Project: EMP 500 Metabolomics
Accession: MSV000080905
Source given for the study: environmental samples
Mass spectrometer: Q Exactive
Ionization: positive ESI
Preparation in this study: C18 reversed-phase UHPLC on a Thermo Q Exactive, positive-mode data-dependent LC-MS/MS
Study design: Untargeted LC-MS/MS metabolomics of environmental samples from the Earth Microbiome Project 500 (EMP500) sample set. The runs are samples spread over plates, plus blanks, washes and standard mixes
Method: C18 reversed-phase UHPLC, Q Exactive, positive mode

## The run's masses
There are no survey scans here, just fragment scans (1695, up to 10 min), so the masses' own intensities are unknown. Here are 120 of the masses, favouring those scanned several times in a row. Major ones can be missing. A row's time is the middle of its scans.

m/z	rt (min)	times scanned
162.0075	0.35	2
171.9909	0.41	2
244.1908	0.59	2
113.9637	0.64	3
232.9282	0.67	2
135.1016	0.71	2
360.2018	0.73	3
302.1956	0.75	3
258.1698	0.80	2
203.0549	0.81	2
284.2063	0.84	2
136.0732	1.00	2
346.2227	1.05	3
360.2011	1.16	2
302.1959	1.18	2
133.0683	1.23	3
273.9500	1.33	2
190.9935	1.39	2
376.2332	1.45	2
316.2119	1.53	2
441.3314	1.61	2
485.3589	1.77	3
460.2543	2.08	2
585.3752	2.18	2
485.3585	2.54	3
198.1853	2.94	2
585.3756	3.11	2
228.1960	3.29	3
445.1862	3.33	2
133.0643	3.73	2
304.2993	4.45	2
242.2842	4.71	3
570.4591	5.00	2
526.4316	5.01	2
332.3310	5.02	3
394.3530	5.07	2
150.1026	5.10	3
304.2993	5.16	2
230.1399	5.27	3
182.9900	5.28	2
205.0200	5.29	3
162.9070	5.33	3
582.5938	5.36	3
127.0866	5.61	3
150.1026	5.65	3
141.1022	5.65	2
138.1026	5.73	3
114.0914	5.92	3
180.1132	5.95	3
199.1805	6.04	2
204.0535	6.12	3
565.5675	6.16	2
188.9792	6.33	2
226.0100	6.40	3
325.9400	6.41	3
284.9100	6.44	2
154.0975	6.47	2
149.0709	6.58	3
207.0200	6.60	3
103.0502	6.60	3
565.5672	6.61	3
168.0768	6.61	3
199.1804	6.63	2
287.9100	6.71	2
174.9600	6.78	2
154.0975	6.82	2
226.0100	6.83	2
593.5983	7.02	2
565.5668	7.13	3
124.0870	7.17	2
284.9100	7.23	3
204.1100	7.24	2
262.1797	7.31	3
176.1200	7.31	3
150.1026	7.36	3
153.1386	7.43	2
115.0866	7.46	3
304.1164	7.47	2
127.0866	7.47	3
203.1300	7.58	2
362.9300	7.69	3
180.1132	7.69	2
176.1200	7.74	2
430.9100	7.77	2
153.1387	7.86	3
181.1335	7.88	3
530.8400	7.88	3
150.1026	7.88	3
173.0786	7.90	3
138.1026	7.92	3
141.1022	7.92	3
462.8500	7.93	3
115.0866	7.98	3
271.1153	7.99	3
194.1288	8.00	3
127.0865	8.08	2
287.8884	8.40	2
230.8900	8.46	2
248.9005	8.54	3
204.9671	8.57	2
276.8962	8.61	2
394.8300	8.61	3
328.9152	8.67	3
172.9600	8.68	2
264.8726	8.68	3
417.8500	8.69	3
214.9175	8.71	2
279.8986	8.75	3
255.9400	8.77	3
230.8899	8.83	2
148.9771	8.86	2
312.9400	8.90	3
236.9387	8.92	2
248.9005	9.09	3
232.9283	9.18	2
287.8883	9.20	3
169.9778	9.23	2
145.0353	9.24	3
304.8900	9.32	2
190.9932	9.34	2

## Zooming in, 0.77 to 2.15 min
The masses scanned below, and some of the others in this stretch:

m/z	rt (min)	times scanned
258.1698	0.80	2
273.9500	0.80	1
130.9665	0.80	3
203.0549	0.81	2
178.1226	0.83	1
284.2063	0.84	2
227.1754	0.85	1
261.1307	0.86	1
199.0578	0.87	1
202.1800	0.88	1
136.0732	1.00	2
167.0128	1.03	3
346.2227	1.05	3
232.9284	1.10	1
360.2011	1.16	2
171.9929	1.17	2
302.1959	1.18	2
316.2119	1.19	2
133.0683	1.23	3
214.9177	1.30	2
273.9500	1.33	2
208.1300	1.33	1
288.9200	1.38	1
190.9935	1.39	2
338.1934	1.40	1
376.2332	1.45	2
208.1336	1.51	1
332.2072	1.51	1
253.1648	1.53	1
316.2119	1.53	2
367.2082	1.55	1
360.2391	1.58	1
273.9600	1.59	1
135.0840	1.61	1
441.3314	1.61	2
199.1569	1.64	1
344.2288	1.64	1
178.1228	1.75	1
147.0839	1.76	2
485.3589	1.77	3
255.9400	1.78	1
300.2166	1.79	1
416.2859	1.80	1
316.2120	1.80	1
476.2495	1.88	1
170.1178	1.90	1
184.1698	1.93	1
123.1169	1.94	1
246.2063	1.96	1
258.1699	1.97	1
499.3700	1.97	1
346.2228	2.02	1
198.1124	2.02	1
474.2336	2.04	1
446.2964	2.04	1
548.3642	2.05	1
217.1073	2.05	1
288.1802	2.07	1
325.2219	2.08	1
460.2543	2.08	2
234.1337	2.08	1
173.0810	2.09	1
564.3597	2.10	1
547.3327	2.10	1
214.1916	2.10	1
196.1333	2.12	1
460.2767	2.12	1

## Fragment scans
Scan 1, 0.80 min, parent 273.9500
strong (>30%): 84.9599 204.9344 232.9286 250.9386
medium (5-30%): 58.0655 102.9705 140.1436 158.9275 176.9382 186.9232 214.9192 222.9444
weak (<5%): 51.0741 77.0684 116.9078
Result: Reads as inorganic or metal-containing ion. Confidence 0.80.

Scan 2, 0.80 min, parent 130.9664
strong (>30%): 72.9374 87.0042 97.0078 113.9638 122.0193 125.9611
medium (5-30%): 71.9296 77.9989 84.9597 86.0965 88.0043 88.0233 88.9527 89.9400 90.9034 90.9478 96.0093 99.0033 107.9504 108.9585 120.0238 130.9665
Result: Likely iron adduct ion: FeC2H5NO2+. Confidence 0.97.

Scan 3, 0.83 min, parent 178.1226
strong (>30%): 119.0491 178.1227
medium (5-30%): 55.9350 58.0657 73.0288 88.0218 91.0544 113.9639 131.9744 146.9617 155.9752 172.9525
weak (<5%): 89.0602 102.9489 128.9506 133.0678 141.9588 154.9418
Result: Tentative composition C11H16NO+.

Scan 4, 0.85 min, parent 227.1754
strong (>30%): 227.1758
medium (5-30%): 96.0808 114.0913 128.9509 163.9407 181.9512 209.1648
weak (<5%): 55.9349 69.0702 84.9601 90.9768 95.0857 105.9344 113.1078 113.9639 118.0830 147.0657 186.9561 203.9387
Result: Tentative composition C12H23N2O2+.

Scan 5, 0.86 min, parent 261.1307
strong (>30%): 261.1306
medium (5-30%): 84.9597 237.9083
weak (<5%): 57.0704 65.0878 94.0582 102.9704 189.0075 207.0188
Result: Reads as inorganic or metal-containing ion. Confidence 0.80.

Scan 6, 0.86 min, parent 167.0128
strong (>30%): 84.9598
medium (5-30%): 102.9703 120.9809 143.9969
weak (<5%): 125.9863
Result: Reads as inorganic or metal-containing ion. Confidence 0.80.

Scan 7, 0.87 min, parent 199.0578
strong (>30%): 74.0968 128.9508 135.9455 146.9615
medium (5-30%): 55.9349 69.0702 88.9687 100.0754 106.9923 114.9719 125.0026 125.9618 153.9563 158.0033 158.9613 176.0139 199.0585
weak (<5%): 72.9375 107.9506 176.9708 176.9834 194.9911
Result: Ion formula C7H12NaO5+; adduct and structure open. This ion alone may not settle the call. Some main peaks are unassigned, so the spectrum may be mixed.

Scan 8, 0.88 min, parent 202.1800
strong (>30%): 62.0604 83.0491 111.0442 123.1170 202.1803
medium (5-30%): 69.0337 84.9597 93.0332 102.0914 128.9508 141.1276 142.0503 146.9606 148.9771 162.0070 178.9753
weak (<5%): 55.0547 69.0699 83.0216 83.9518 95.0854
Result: Tentatively 4-Hydroxy-1-(2-hydroxyethyl)-2,2,6,6-tetramethylpiperidine, CC1(C)CC(O)CC(C)(C)N1CCO or a related isomer (C11H23NO2, [M+H]+). Confidence 0.60.
Structure candidates for C11H23NO2 [M+H]+, most likely first:
  4-Hydroxy-1-(2-hydroxyethyl)-2,2,6,6-tetramethylpiperidine, CC1(C)CC(O)CC(C)(C)N1CCO (0.25)
  other (0.75)
Assigned peaks:
  55.0547: C4H7+
  62.0604: C2H8NO+
  69.0337: C4H5O+
  69.0699: C5H9+
  83.0491: C5H7O+
  95.0854: C7H11+
  102.0914: C5H12NO+
  123.1170: C9H15+
  141.1276: C9H17O+ (loss of C2H7NO)
  202.1803: precursor

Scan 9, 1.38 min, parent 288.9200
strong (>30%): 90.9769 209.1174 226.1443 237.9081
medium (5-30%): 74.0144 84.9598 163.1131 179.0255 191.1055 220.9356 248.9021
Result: Reads as inorganic or metal-containing ion. A better scan would help confirm this. Confidence 0.78.

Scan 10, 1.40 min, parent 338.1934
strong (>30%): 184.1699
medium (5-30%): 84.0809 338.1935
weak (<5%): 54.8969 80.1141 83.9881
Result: [M+Na]+ of C16H29NO5; best candidate, uncertain: COC(=O)CCC(=O)OCCN1C(C)(C)CC(O)CC1(C)C. Confidence 0.52.
Structure candidates for C16H29NO5 [M+Na]+, most likely first:
  COC(=O)CCC(=O)OCCN1C(C)(C)CC(O)CC1(C)C (0.52)
  other (0.48)
Assigned peaks:
  84.0809: C5H10N+
  184.1699: C11H22NO+
  338.1935: precursor

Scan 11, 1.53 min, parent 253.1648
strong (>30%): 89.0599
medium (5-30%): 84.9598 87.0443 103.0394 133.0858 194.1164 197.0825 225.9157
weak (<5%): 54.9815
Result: C11H25O6+; most likely C11H24O6 as [M+H]+. No structure assigned. Confidence 0.96. Class: Organooxygen compounds.
Structure candidates for C11H24O6 [M+H]+, most likely first:
  OCCCOCCOCCOCCOCCO (in silico) (0.06)
  CC(O)COCCOCCOCCOCCO (0.04)
  2,5,8,11,14-Pentaoxahexadecan-16-ol, COCCOCCOCCOCCOCCO (0.03)
  other (0.87)
Assigned peaks:
  87.0443: C4H7O2+
  89.0599: C4H9O2+
  103.0394: C4H7O3+
  133.0858: C6H13O3+

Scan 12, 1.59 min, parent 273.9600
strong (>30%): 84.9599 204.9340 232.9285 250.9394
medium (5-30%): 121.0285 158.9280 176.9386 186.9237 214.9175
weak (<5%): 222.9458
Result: Reads as inorganic or metal-containing ion. Confidence 0.80.

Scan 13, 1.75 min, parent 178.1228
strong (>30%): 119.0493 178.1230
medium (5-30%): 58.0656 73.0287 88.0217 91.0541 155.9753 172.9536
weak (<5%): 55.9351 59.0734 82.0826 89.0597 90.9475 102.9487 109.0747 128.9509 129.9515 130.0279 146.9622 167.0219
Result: Ion formula C11H16NO+; adduct and structure open. Confidence 1.00.
Structure candidates for C11H16NO [M]+, most likely first:
  trimethyl(phenacyl)azanium, C[N+](C)(C)CC(=O)c1ccccc1 (0.40)
  (2-formylphenyl)methyl-trimethylazanium, C[N+](C)(C)Cc1ccccc1C=O (0.14)
  (3-formylphenyl)methyl-trimethylazanium, C[N+](C)(C)Cc1cccc(C=O)c1 (0.10)
  (4-formylphenyl)methyl-trimethylazanium, C[N+](C)(C)Cc1ccc(C=O)cc1 (0.03)
  other (0.33)
Assigned peaks:
  58.0656: C3H8N+
  91.0541: C7H7+ (loss of C4H9NO)
  119.0493: C8H7O+ (loss of C3H9N)
  178.1230: precursor

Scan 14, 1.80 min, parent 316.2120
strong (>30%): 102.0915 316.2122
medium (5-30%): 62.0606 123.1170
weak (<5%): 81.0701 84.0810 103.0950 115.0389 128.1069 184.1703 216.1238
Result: C16H30NO5+; most likely C16H29NO5 as [M+H]+. No structure assigned. Confidence 0.91. Class: Fatty Acyls.
Structure candidates for C16H29NO5 [M+H]+, most likely first:
  COC(=O)CCC(=O)OCCN1C(C)(C)CC(O)CC1(C)C (0.11)
  CC1(C)CC(OC(=O)CCCC(=O)O)CC(C)(C)N1CCO (in silico) (0.03)
  COC(=O)CCC(=O)OC1CC(C)(C)N(CCO)C(C)(C)C1 (in silico) (0.03)
  other (0.83)
Assigned peaks:
  62.0606: C2H8NO+
  81.0701: C6H9+
  102.0915: C5H12NO+
  123.1170: C9H15+
  316.2122: precursor

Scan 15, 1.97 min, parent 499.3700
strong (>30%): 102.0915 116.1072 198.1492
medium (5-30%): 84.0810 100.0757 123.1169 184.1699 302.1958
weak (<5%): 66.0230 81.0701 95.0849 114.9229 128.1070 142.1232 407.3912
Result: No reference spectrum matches. No confident formula. Fragments with one fitting formula: 123.1169 C9H15+, 116.1072 C6H14NO+, 102.0915 C5H12NO+, 84.0810 C5H10N+.

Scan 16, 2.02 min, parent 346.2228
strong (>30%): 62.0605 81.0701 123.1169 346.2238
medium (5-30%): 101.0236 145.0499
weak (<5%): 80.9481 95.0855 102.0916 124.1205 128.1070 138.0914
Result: Tentative composition C17H32NO6+. Confidence 0.73.
Assigned peaks:
  62.0605: C2H8NO+
  81.0701: C6H9+
  101.0236: C4H5O3+
  102.0916: C5H12NO+
  123.1169: C9H15+
  145.0499: C6H9O4+
  346.2238: precursor

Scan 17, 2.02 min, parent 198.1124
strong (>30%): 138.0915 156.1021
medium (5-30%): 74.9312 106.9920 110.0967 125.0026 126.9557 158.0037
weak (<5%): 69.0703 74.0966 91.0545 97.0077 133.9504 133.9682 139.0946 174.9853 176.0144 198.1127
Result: Ion formula C10H16NO3+; adduct and structure open. Confidence 0.99.
Structure candidates for C10H15NO3 [M+H]+, most likely first:
  (8-methyl-3-oxo-8-azabicyclo[3.2.1]octan-6-yl) acetate, CC(=O)OC1CC2CC(=O)CC1N2C (0.11)
  CC(=O)OC1C2OC3CC1N(C)C2C3 (0.03)
  other (0.86)
Assigned peaks:
  110.0967: C7H12N+ (loss of C3H4O3)
  138.0915: C8H12NO+ (loss of C2H4O2)
  156.1021: C8H14NO2+ (loss of C2H2O)
  198.1127: precursor

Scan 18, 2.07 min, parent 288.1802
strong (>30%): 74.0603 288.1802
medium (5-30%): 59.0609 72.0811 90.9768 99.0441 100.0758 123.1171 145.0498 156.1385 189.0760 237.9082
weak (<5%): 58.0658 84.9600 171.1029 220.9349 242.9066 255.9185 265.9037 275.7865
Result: C14H26NO5+; most likely C14H25NO5 as [M+H]+. No structure assigned. Confidence 0.93.
Structure candidates for C14H25NO5 [M+H]+, most likely first:
  COC(=O)CCC(=O)OC1CC(C)(C)N(O)C(C)(C)C1 (0.16)
  CC1(C)CC(OC(=O)CCCC(=O)O)CC(C)(C)N1O (in silico) (0.11)
  CC(CC(=O)O)C(=O)OC1CC(C)(C)N(O)C(C)(C)C1 (0.04)
  other (0.69)
Assigned peaks:
  58.0658: C3H8N+
  72.0811: C4H10N+
  74.0603: C3H8NO+
  99.0441: C5H7O2+
  100.0758: C5H10NO+
  123.1171: C9H15+
  145.0498: C6H9O4+
  156.1385: C9H18NO+
  189.0760: C8H13O5+ (loss of C6H13N)
  288.1802: precursor

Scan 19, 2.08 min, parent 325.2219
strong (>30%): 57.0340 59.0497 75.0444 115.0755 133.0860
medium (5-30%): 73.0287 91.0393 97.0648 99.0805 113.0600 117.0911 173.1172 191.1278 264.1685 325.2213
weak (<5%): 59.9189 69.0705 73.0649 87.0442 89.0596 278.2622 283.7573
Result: C15H33O7+; most likely C15H32O7 as [M+H]+. No structure assigned. Confidence 0.95.
Structure candidates for C15H32O7 [M+H]+, most likely first:
  CC(O)COCC(COCC(C)OCC(C)O)OCC(C)O (0.12)
  CC(O)COC(C)COCC(O)COC(C)COC(C)CO (0.05)
  other (0.83)
Assigned peaks:
  57.0340: C3H5O+
  59.0497: C3H7O+
  69.0705: C5H9+
  73.0287: C3H5O2+
  73.0649: C4H9O+
  75.0444: C3H7O2+
  89.0596: C4H9O2+
  91.0393: C3H7O3+
  97.0648: C6H9O+
  99.0805: C6H11O+
  113.0600: C6H9O2+
  115.0755: C6H11O2+
  117.0911: C6H13O2+
  133.0860: C6H13O3+
  173.1172: C9H17O3+
  191.1278: C9H19O4+
  325.2213: precursor

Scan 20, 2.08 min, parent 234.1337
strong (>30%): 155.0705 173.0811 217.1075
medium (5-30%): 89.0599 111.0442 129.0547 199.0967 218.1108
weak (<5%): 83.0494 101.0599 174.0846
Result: Ion formula C10H20NO5+; adduct and structure open. Confidence 1.00.
Assigned peaks:
  89.0599: C4H9O2+
  111.0442: C6H7O2+
  129.0547: C6H9O3+
  155.0705: C8H11O3+
  173.0811: C8H13O4+ (loss of C2H7NO)
  199.0967: C10H15O4+ (loss of H2O + NH3)
  217.1075: C10H17O5+ (loss of NH3)

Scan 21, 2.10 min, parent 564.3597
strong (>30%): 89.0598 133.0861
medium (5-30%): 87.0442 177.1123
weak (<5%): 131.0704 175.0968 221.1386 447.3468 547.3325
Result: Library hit: dodecaethylene glycol; C24H50O13; [M+NH4]+; OCCOCCOCCOCCOCCOCCOCCOCCOCCOCCOCCOCCO. Belongs to Organooxygen compounds.
Assigned peaks:
  87.0442: C4H7O2+
  89.0598: C4H9O2+
  131.0704: C6H11O3+
  133.0861: C6H13O3+
  175.0968: C8H15O4+
  177.1123: C8H17O4+
  221.1386: C10H21O5+
  547.3325: C24H51O13+ (loss of NH3)

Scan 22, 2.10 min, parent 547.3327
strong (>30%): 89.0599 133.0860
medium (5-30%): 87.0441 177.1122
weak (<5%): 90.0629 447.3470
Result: Appears at about the same time as scan 21, and the two masses fit one molecule, C24H50O13, as [M+NH4]+ there and [M+H]+ here. Likely dodecaethylene glycol, OCCOCCOCCOCCOCCOCCOCCOCCOCCOCCOCCOCCO (C24H50O13, [M+H]+). Confidence 0.84. Class: Organooxygen compounds.
Structure candidates for C24H50O13 [M+H]+, most likely first:
  dodecaethylene glycol, OCCOCCOCCOCCOCCOCCOCCOCCOCCOCCOCCOCCO (0.84)
  other (0.16)
Assigned peaks:
  87.0441: C4H7O2+
  89.0599: C4H9O2+
  133.0860: C6H13O3+
  177.1122: C8H17O4+

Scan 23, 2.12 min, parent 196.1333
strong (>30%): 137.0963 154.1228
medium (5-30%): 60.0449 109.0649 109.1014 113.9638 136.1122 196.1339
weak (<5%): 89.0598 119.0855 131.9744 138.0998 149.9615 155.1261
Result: Ion formula C11H18NO2+; adduct and structure open. Confidence 1.00.
Assigned peaks:
  60.0449: C2H6NO+
  109.0649: C7H9O+ (loss of C4H9NO)
  109.1014: C8H13+ (loss of C3H5NO2)
  136.1122: C9H14N+ (loss of C2H4O2)
  137.0963: C9H13O+ (loss of C2H5NO)
  154.1228: C9H16NO+ (loss of C2H2O)
  196.1339: precursor

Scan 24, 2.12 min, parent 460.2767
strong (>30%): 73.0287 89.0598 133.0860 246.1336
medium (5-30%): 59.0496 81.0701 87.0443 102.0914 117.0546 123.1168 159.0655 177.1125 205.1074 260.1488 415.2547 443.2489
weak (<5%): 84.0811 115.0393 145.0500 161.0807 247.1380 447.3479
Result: Ion formula C19H42NO11+; adduct and structure open. Confidence 0.96. Class: Carboxylic acids and derivatives.
Assigned peaks:
  59.0496: C3H7O+
  73.0287: C3H5O2+
  81.0701: C6H9+
  87.0443: C4H7O2+
  89.0598: C4H9O2+
  117.0546: C5H9O3+
  123.1168: C9H15+
  133.0860: C6H13O3+
  159.0655: C7H11O4+
  177.1125: C8H17O4+
  205.1074: C9H17O5+
  246.1336: C11H20NO5+
  415.2547: C18H39O10+ (loss of CH3NO)
  443.2489: C19H39O11+ (loss of NH3)

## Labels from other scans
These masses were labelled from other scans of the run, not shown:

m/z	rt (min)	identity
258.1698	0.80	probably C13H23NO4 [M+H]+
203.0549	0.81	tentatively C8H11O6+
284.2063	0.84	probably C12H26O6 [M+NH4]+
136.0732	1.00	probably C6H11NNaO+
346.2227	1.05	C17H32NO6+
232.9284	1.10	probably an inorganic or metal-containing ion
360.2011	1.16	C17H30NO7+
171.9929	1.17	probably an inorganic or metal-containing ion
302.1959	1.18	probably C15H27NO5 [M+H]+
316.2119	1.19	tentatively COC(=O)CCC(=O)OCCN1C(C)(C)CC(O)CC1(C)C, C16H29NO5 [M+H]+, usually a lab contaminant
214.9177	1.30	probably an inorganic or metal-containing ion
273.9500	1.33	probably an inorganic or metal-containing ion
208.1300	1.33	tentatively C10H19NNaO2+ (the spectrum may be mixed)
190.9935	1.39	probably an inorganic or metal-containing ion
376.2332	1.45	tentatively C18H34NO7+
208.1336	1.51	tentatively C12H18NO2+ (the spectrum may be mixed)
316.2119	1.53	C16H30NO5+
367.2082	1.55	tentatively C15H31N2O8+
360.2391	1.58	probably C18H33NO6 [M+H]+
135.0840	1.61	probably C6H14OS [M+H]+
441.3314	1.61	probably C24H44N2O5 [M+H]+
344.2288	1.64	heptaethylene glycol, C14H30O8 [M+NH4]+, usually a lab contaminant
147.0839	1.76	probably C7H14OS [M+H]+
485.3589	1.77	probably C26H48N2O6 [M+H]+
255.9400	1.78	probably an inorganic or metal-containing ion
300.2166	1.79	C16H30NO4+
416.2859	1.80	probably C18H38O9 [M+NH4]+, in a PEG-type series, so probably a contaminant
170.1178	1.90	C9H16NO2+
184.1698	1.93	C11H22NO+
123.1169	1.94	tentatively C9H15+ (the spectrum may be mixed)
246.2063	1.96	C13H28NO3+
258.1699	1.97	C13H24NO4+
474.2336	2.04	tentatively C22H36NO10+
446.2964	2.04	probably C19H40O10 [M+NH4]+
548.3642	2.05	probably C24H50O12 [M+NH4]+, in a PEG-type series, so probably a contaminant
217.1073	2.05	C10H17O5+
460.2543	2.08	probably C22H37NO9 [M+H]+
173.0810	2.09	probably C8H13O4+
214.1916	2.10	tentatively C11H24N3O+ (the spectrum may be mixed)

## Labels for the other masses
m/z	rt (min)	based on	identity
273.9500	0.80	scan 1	probably an inorganic or metal-containing ion
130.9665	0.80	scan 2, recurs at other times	probably an iron adduct ion (perhaps background, or a peak's tail)
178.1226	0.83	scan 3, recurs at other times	tentatively C11H16NO+ (perhaps background, or a peak's tail)
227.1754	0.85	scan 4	tentatively C12H23N2O2+
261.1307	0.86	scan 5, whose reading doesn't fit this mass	no label
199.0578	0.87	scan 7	probably C7H12NaO5+ (the spectrum may be mixed)
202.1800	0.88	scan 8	tentatively 4-Hydroxy-1-(2-hydroxyethyl)-2,2,6,6-tetramethylpiperidine or an isomer, C11H23NO2 [M+H]+, usually a lab contaminant
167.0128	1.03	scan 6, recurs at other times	probably an inorganic or metal-containing ion (perhaps background, or a peak's tail)
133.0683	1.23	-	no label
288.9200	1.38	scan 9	probably an inorganic or metal-containing ion
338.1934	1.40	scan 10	tentatively COC(=O)CCC(=O)OCCN1C(C)(C)CC(O)CC1(C)C, C16H29NO5 [M+Na]+, usually a lab contaminant
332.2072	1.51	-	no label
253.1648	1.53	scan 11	probably C11H24O6 [M+H]+
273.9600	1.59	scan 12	probably an inorganic or metal-containing ion
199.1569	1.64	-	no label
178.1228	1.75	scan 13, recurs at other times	C11H16NO+ (perhaps background, or a peak's tail)
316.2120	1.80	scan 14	probably C16H29NO5 [M+H]+
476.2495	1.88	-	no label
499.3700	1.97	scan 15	no label
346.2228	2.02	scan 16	tentatively C17H32NO6+
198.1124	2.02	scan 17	C10H16NO3+
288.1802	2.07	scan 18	probably C14H25NO5 [M+H]+
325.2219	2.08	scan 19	probably C15H32O7 [M+H]+
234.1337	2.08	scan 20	C10H20NO5+
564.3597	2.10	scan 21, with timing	probably [M+NH4]+ of the molecule that gives 547.3327 (likely dodecaethylene glycol), usually a lab contaminant
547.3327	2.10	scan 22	likely dodecaethylene glycol, C24H50O13 [M+H]+, usually a lab contaminant
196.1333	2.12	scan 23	C11H18NO2+
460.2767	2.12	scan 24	C19H42NO11+

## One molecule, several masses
- At 2.10 min, 2 masses probably come from one molecule, likely dodecaethylene glycol (C24H50O13), usually a lab contaminant: 547.3327 [M+H]+ and 564.3597 [M+NH4]+.